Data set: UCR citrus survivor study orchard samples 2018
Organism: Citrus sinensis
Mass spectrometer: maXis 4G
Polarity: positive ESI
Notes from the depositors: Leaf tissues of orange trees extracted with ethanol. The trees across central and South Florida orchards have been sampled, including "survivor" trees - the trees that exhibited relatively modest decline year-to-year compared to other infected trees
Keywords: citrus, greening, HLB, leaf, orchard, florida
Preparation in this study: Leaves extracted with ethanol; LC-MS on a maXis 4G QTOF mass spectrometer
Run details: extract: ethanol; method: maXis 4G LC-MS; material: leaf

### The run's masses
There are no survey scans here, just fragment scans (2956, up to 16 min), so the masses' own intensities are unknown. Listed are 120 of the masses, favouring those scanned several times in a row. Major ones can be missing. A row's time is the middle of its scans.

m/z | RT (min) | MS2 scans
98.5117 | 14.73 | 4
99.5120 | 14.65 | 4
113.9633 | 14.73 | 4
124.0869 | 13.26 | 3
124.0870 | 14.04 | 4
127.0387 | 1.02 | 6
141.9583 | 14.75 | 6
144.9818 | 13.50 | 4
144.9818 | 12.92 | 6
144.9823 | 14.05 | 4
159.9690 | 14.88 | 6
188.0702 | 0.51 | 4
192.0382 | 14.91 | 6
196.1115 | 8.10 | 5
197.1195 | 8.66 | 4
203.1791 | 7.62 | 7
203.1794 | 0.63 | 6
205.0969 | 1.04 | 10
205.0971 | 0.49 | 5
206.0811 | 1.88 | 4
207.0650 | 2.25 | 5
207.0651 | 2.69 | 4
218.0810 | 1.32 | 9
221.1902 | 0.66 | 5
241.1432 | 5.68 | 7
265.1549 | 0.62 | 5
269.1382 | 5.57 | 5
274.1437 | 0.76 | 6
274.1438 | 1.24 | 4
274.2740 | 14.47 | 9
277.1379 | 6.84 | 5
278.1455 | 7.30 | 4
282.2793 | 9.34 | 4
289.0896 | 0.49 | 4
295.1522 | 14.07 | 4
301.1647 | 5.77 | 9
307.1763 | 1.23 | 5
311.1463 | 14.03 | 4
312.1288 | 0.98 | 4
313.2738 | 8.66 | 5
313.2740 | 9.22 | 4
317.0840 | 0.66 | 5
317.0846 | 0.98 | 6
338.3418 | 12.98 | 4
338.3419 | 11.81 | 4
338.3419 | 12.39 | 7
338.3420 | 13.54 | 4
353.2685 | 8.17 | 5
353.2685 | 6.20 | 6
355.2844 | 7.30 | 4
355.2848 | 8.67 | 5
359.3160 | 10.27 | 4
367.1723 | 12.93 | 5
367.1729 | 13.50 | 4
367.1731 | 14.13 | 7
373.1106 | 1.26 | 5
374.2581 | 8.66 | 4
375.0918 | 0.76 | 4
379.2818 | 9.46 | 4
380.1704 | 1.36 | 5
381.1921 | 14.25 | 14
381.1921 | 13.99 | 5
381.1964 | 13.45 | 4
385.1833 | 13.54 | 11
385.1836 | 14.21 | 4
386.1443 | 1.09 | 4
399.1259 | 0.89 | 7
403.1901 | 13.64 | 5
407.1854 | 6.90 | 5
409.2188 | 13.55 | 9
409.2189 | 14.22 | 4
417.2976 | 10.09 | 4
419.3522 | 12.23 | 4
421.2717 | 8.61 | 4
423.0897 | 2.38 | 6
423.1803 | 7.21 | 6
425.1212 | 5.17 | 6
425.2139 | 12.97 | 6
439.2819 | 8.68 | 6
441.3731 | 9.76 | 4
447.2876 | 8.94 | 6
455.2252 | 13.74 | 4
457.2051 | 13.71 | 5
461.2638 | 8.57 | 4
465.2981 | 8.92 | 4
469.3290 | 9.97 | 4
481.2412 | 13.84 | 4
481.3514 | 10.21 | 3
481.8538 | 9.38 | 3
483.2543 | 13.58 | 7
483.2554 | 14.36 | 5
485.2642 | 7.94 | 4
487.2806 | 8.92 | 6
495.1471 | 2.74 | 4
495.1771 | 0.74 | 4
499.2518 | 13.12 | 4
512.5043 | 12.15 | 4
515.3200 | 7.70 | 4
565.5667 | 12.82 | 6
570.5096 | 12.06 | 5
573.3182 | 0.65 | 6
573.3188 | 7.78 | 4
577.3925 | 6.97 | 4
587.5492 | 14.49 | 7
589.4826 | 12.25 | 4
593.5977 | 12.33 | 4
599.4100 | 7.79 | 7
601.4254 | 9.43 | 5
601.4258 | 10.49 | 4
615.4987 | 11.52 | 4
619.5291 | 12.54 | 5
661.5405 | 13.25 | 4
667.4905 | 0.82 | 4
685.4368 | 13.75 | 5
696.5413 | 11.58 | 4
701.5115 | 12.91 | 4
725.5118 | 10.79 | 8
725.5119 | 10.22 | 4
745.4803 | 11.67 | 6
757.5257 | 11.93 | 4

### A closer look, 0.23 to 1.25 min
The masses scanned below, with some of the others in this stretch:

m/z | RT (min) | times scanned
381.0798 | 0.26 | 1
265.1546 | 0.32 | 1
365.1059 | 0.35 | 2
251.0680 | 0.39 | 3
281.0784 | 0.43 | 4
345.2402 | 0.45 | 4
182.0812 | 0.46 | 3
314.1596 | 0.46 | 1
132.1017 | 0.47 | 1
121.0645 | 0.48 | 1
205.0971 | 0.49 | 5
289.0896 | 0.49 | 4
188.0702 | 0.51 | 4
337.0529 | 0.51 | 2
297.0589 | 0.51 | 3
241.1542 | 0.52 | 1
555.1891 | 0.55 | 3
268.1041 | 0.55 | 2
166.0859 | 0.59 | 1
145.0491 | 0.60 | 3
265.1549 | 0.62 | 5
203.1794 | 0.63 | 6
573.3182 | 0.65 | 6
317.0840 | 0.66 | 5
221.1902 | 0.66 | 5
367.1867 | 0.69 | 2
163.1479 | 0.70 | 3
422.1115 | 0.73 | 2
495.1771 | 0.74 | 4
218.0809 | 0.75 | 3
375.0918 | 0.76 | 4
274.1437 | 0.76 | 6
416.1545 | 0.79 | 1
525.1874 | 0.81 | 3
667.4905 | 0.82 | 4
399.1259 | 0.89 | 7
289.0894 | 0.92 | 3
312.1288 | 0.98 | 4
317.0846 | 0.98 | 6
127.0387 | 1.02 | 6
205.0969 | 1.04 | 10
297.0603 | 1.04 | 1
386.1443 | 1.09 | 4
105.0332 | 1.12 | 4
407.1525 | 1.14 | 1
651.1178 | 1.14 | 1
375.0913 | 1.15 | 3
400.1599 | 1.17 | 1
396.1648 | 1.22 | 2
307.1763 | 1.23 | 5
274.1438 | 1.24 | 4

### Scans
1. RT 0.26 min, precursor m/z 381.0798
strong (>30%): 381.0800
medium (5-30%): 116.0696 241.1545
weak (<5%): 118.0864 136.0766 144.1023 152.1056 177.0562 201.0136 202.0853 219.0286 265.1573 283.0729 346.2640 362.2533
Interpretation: Fragments with one fitting formula: 144.1023 C7H14NO2+, 118.0864 C5H12NO2+, 116.0696 C5H10NO2+.

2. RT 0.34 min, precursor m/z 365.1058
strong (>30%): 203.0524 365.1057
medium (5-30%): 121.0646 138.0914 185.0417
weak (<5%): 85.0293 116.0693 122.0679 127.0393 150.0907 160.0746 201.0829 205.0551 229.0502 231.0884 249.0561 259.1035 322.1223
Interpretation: Losses from the precursor: C6H10O5 to 203.0524, C6H12O6 to 185.0417. Fragment formulas: 203.0524 C6H12NaO6+, 121.0646 C8H9O+. Likely formula C12H22O11 ([M+Na]+, ion C12H22NaO11+).

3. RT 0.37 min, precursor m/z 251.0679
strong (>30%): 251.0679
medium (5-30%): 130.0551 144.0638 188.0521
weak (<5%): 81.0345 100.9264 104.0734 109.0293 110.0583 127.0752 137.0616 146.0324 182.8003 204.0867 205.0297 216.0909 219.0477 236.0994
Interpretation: Ion formula probably C14H12NaO3+. Possibly formed in the source.

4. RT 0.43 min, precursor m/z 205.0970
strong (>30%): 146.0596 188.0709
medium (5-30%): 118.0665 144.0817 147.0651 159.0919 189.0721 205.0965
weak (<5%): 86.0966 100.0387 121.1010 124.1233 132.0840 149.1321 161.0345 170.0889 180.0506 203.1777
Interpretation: Losses from the precursor: NH3 to 188.0709. Assigned product ions: 188.0709 C11H10NO2+, 159.0919 C10H11N2+, 146.0596 C9H8NO+, 100.0387 C4H6NO2+. [M+H]+ of C11H12N2O2, probably Tryptophan, NC(Cc1c[nH]c2ccccc12)C(=O)O. Likely class: Indoles and derivatives.
Ranked candidates for C11H12N2O2 [M+H]+:
- Tryptophan, NC(Cc1c[nH]c2ccccc12)C(=O)O: 0.80
- not listed: 0.20

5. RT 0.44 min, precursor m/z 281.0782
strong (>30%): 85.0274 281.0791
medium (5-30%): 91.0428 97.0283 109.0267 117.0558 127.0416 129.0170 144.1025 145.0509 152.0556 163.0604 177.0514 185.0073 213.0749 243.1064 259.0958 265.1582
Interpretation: Ion formula probably C15H14NaO4+. This scan alone may not settle the call.

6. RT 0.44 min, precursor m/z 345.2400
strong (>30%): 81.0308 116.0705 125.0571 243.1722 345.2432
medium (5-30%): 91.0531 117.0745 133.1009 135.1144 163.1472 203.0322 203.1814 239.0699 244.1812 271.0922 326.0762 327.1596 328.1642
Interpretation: Ion formula probably C20H34NaO3+. This scan alone may not settle the call.

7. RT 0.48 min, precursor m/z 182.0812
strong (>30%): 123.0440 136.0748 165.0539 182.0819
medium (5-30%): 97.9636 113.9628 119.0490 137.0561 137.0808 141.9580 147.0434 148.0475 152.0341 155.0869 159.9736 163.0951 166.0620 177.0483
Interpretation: Losses from the precursor: NH3 to 165.0539, H2O + NH3 to 147.0434, CH2O2 to 136.0748. Assigned ions: 165.0539 C9H9O3+, 136.0748 C8H10NO+, 123.0440 C7H7O2+, 119.0490 C8H7O+. [M+H]+ of C9H11NO3, probably Tyrosine, NC(Cc1ccc(O)cc1)C(=O)O. Likely class: Carboxylic acids and derivatives.
Ranked candidates for C9H11NO3 [M+H]+:
- Tyrosine, NC(Cc1ccc(O)cc1)C(=O)O: 0.90
- not listed: 0.10

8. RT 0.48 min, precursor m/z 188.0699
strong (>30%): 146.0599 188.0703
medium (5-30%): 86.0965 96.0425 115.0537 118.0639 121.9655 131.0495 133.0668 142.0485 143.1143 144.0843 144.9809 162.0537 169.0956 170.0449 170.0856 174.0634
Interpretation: Elutes with scan 4, and together they fit one molecule, C11H12N2O2, as [M+H]+ there and [M+H-NH3]+ here. That would make the ion C11H10NO2+.

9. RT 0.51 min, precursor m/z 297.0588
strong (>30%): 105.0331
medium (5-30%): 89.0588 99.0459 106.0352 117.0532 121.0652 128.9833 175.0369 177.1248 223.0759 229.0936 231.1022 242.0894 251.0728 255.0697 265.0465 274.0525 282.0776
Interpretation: Likely formula C17H12O3S ([M+H]+, ion C17H13O3S+). This scan alone may not settle the call.

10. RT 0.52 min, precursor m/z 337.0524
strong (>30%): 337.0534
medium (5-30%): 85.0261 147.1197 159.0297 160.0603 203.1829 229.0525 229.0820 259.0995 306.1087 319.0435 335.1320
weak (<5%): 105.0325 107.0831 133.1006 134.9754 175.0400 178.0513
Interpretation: Fragments: 319.0435 C13H12NaO8+, 105.0325 C7H5O+, 85.0261 C2H6NaO2+. Ion formula probably C13H14NaO9+.

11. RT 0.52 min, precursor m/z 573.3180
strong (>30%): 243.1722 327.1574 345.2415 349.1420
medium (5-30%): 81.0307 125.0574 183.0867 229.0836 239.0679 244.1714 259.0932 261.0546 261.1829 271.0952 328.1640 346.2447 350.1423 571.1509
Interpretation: Fragments: 345.2415 C22H33O3+, 259.0932 C13H16NaO4+, 243.1722 C15H24NaO+, 229.0836 C12H14NaO3+, 125.0574 C5H10NaO2+, 81.0307 C3H6NaO+. Ion formula probably C34H46NaO6+.

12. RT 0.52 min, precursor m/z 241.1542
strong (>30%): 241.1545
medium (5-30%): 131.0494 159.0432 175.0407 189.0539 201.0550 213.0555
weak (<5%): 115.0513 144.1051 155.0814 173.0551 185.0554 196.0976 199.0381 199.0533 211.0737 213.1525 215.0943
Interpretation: Ion formula probably C12H21N2O3+. This spectrum alone may not be enough to confirm it.

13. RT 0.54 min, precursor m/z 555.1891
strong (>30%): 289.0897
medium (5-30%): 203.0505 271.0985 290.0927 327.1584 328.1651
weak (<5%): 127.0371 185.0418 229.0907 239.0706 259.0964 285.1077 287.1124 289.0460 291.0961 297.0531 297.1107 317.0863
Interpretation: Peaks explained: 289.0897 C10H18NaO8+, 229.0907 C7H17O8+, 127.0371 C4H8NaO3+. Ion formula probably C20H36NaO16+.

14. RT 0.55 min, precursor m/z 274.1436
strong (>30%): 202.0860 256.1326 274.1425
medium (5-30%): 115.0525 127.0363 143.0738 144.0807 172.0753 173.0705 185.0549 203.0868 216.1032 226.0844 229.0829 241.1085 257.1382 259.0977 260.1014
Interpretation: Losses from the precursor: H2O to 256.1326. Composition C16H20NO3+; not identified further. This scan alone may not settle the call.
Ranked candidates:
- Edulinine, COc1c(CC(O)C(C)(C)O)c(=O)n(C)c2ccccc12 as [M+H-H2O]+: 0.08
- C=C(C)C(O)Cc1c(OC)c2ccccc2n(C)c1=O as [M+H]+: 0.05
- not listed: 0.87

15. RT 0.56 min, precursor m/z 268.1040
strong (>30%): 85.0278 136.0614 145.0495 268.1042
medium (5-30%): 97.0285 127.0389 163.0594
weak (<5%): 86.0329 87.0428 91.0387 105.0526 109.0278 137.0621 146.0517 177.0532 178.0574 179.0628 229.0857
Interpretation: Losses from the precursor: C5H8O4 to 136.0614. Fragments with one fitting formula: 97.0285 C5H5O2+, 85.0278 C4H5O2+.

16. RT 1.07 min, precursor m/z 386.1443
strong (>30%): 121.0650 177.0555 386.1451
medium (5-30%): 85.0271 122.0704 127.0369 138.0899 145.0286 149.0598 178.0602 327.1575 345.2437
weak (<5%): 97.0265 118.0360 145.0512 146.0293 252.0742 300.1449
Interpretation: Composition C17H24NO9+; not identified further. This scan alone may not settle the call.

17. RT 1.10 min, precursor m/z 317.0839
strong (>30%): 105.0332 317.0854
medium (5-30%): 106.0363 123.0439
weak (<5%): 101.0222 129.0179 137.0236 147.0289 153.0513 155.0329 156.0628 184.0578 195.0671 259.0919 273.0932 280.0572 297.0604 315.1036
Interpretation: Fragments with one fitting formula: 123.0439 C7H7O2+.

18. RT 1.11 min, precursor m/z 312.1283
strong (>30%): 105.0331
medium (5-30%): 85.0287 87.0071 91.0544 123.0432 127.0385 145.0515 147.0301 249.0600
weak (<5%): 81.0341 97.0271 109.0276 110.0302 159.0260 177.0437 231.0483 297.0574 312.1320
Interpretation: Candidate ion formulas, none certain: C11H22NO9+ 0.81. Under C11H22NO9+: assigned product ions: 105.0331 C7H5O+, 85.0287 C4H5O2+.

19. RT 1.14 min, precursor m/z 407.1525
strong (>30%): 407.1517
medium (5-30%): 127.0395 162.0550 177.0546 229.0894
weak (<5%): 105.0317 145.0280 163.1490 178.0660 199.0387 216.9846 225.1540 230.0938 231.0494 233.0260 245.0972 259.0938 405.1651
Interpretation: Fragments with one fitting formula: 127.0395 C6H7O3+.

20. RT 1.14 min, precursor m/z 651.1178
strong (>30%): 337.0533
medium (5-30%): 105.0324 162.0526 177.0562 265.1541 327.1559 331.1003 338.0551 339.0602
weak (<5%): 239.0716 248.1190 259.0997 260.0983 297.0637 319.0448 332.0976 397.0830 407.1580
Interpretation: Ion formula probably C26H28NaO18+. This scan alone may not settle the call.

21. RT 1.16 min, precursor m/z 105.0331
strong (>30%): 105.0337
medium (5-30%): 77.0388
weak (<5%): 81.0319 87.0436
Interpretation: Losses from the precursor: CO to 77.0388. Ion formula probably C7H5O+.
Ranked candidates:
- hept-2-en-4,6-diynal, C#CC#CC=CC=O as [M+H]+: 0.26
- 4-hydroxybenzaldehyde, O=Cc1ccc(O)cc1 as [M+H-H2O]+: 0.04
- cyclohexa-1,2,3,5-tetraene-1-carbaldehyde, O=CC1=C=C=CC=C1 as [M+H]+: 0.03
- not listed: 0.67

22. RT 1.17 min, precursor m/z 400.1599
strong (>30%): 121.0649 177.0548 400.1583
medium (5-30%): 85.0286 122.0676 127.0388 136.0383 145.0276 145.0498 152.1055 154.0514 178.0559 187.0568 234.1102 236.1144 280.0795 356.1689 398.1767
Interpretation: Losses from the precursor: CO2 to 356.1689. Likely formula C18H25NO9 ([M+H]+, ion C18H26NO9+). Likely class: Organooxygen compounds. This scan alone may not settle the call.
Ranked candidates for C18H25NO9 [M+H]+:
- CNCCc1ccc(OC2OC(COC(=O)CC(=O)O)C(O)C(O)C2O)cc1 (in silico): 0.18
- not listed: 0.82

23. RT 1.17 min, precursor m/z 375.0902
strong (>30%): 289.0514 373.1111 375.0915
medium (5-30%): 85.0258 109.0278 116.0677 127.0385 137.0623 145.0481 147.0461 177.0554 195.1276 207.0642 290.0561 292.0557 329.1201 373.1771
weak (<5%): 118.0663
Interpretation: Ion formula probably C13H20NaO11+. This scan alone may not settle the call.

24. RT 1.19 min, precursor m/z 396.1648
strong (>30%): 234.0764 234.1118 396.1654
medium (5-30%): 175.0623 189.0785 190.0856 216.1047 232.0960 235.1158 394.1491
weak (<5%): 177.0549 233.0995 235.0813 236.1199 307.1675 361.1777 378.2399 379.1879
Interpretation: Losses from the precursor: C6H10O5 to 234.1118. Fragments: 234.1118 C13H16NO3+, 234.0764 C12H12NO4+, 232.0960 C13H14NO3+. Ion formula probably C19H26NO8+.

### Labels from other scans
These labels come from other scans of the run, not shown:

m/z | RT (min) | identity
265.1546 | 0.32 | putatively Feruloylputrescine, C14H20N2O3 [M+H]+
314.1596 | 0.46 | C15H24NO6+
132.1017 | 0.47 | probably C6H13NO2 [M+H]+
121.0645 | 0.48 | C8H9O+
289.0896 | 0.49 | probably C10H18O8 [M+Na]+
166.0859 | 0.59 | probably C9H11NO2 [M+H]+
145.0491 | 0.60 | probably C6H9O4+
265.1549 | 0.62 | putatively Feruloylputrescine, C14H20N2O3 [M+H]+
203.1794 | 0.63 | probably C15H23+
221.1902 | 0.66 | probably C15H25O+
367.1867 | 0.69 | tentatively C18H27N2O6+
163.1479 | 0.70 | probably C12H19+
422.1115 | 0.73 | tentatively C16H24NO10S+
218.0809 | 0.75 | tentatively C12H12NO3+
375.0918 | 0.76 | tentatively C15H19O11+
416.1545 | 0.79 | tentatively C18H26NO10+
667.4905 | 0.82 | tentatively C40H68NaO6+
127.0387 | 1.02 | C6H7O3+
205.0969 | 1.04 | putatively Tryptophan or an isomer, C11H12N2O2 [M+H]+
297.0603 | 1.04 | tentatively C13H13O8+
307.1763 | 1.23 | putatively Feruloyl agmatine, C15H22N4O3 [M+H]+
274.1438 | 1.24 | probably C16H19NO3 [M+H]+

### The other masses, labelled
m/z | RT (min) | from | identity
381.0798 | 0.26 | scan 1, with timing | probably [M+K]+ of the molecule that gives 365.1059 (C12H22O11)
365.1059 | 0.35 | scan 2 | probably C12H22O11 [M+Na]+
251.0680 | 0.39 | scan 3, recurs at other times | tentatively C14H12NaO3+ (perhaps background, or a peak's tail)
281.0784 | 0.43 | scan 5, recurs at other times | tentatively C15H14NaO4+ (perhaps background, or a peak's tail)
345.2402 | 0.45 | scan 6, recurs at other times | tentatively C20H34NaO3+ (perhaps background, or a peak's tail)
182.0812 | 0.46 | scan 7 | likely Tyrosine, C9H11NO3 [M+H]+
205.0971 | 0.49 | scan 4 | likely Tryptophan, C11H12N2O2 [M+H]+
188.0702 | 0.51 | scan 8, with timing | probably [M+H-NH3]+ of the molecule that gives 205.0971 (likely Tryptophan)
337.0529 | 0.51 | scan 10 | tentatively C13H14NaO9+
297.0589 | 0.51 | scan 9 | probably C17H12O3S [M+H]+
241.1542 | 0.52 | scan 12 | tentatively C12H21N2O3+
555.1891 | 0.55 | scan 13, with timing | probably [2M+Na]+ of the molecule that gives 289.0896 (C10H18O8)
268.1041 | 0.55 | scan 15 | unknown
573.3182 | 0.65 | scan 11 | tentatively C34H46NaO6+
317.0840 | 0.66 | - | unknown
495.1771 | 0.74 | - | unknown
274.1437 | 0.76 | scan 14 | probably C16H20NO3+
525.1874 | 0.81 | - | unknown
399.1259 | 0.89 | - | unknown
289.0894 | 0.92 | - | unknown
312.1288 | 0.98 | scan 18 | unknown
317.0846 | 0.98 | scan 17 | unknown
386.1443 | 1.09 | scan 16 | probably C17H24NO9+
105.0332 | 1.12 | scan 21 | tentatively C7H5O+
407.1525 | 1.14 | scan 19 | unknown
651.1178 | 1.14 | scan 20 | tentatively C26H28NaO18+
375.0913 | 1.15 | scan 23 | tentatively C13H20NaO11+
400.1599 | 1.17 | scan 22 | probably C18H25NO9 [M+H]+
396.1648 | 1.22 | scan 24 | tentatively C19H26NO8+

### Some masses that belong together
- At 0.35 min, 2 masses probably come from one molecule, C12H22O11: 365.1059 [M+Na]+ and 381.0798 [M+K]+.
- At 0.49 min, 2 masses probably come from one molecule, likely Tryptophan (C11H12N2O2): 205.0971 [M+H]+ and 188.0702 [M+H-NH3]+.
- At 0.49 min, 2 masses probably come from one molecule, C10H18O8: 289.0896 [M+Na]+ and 555.1891 [2M+Na]+.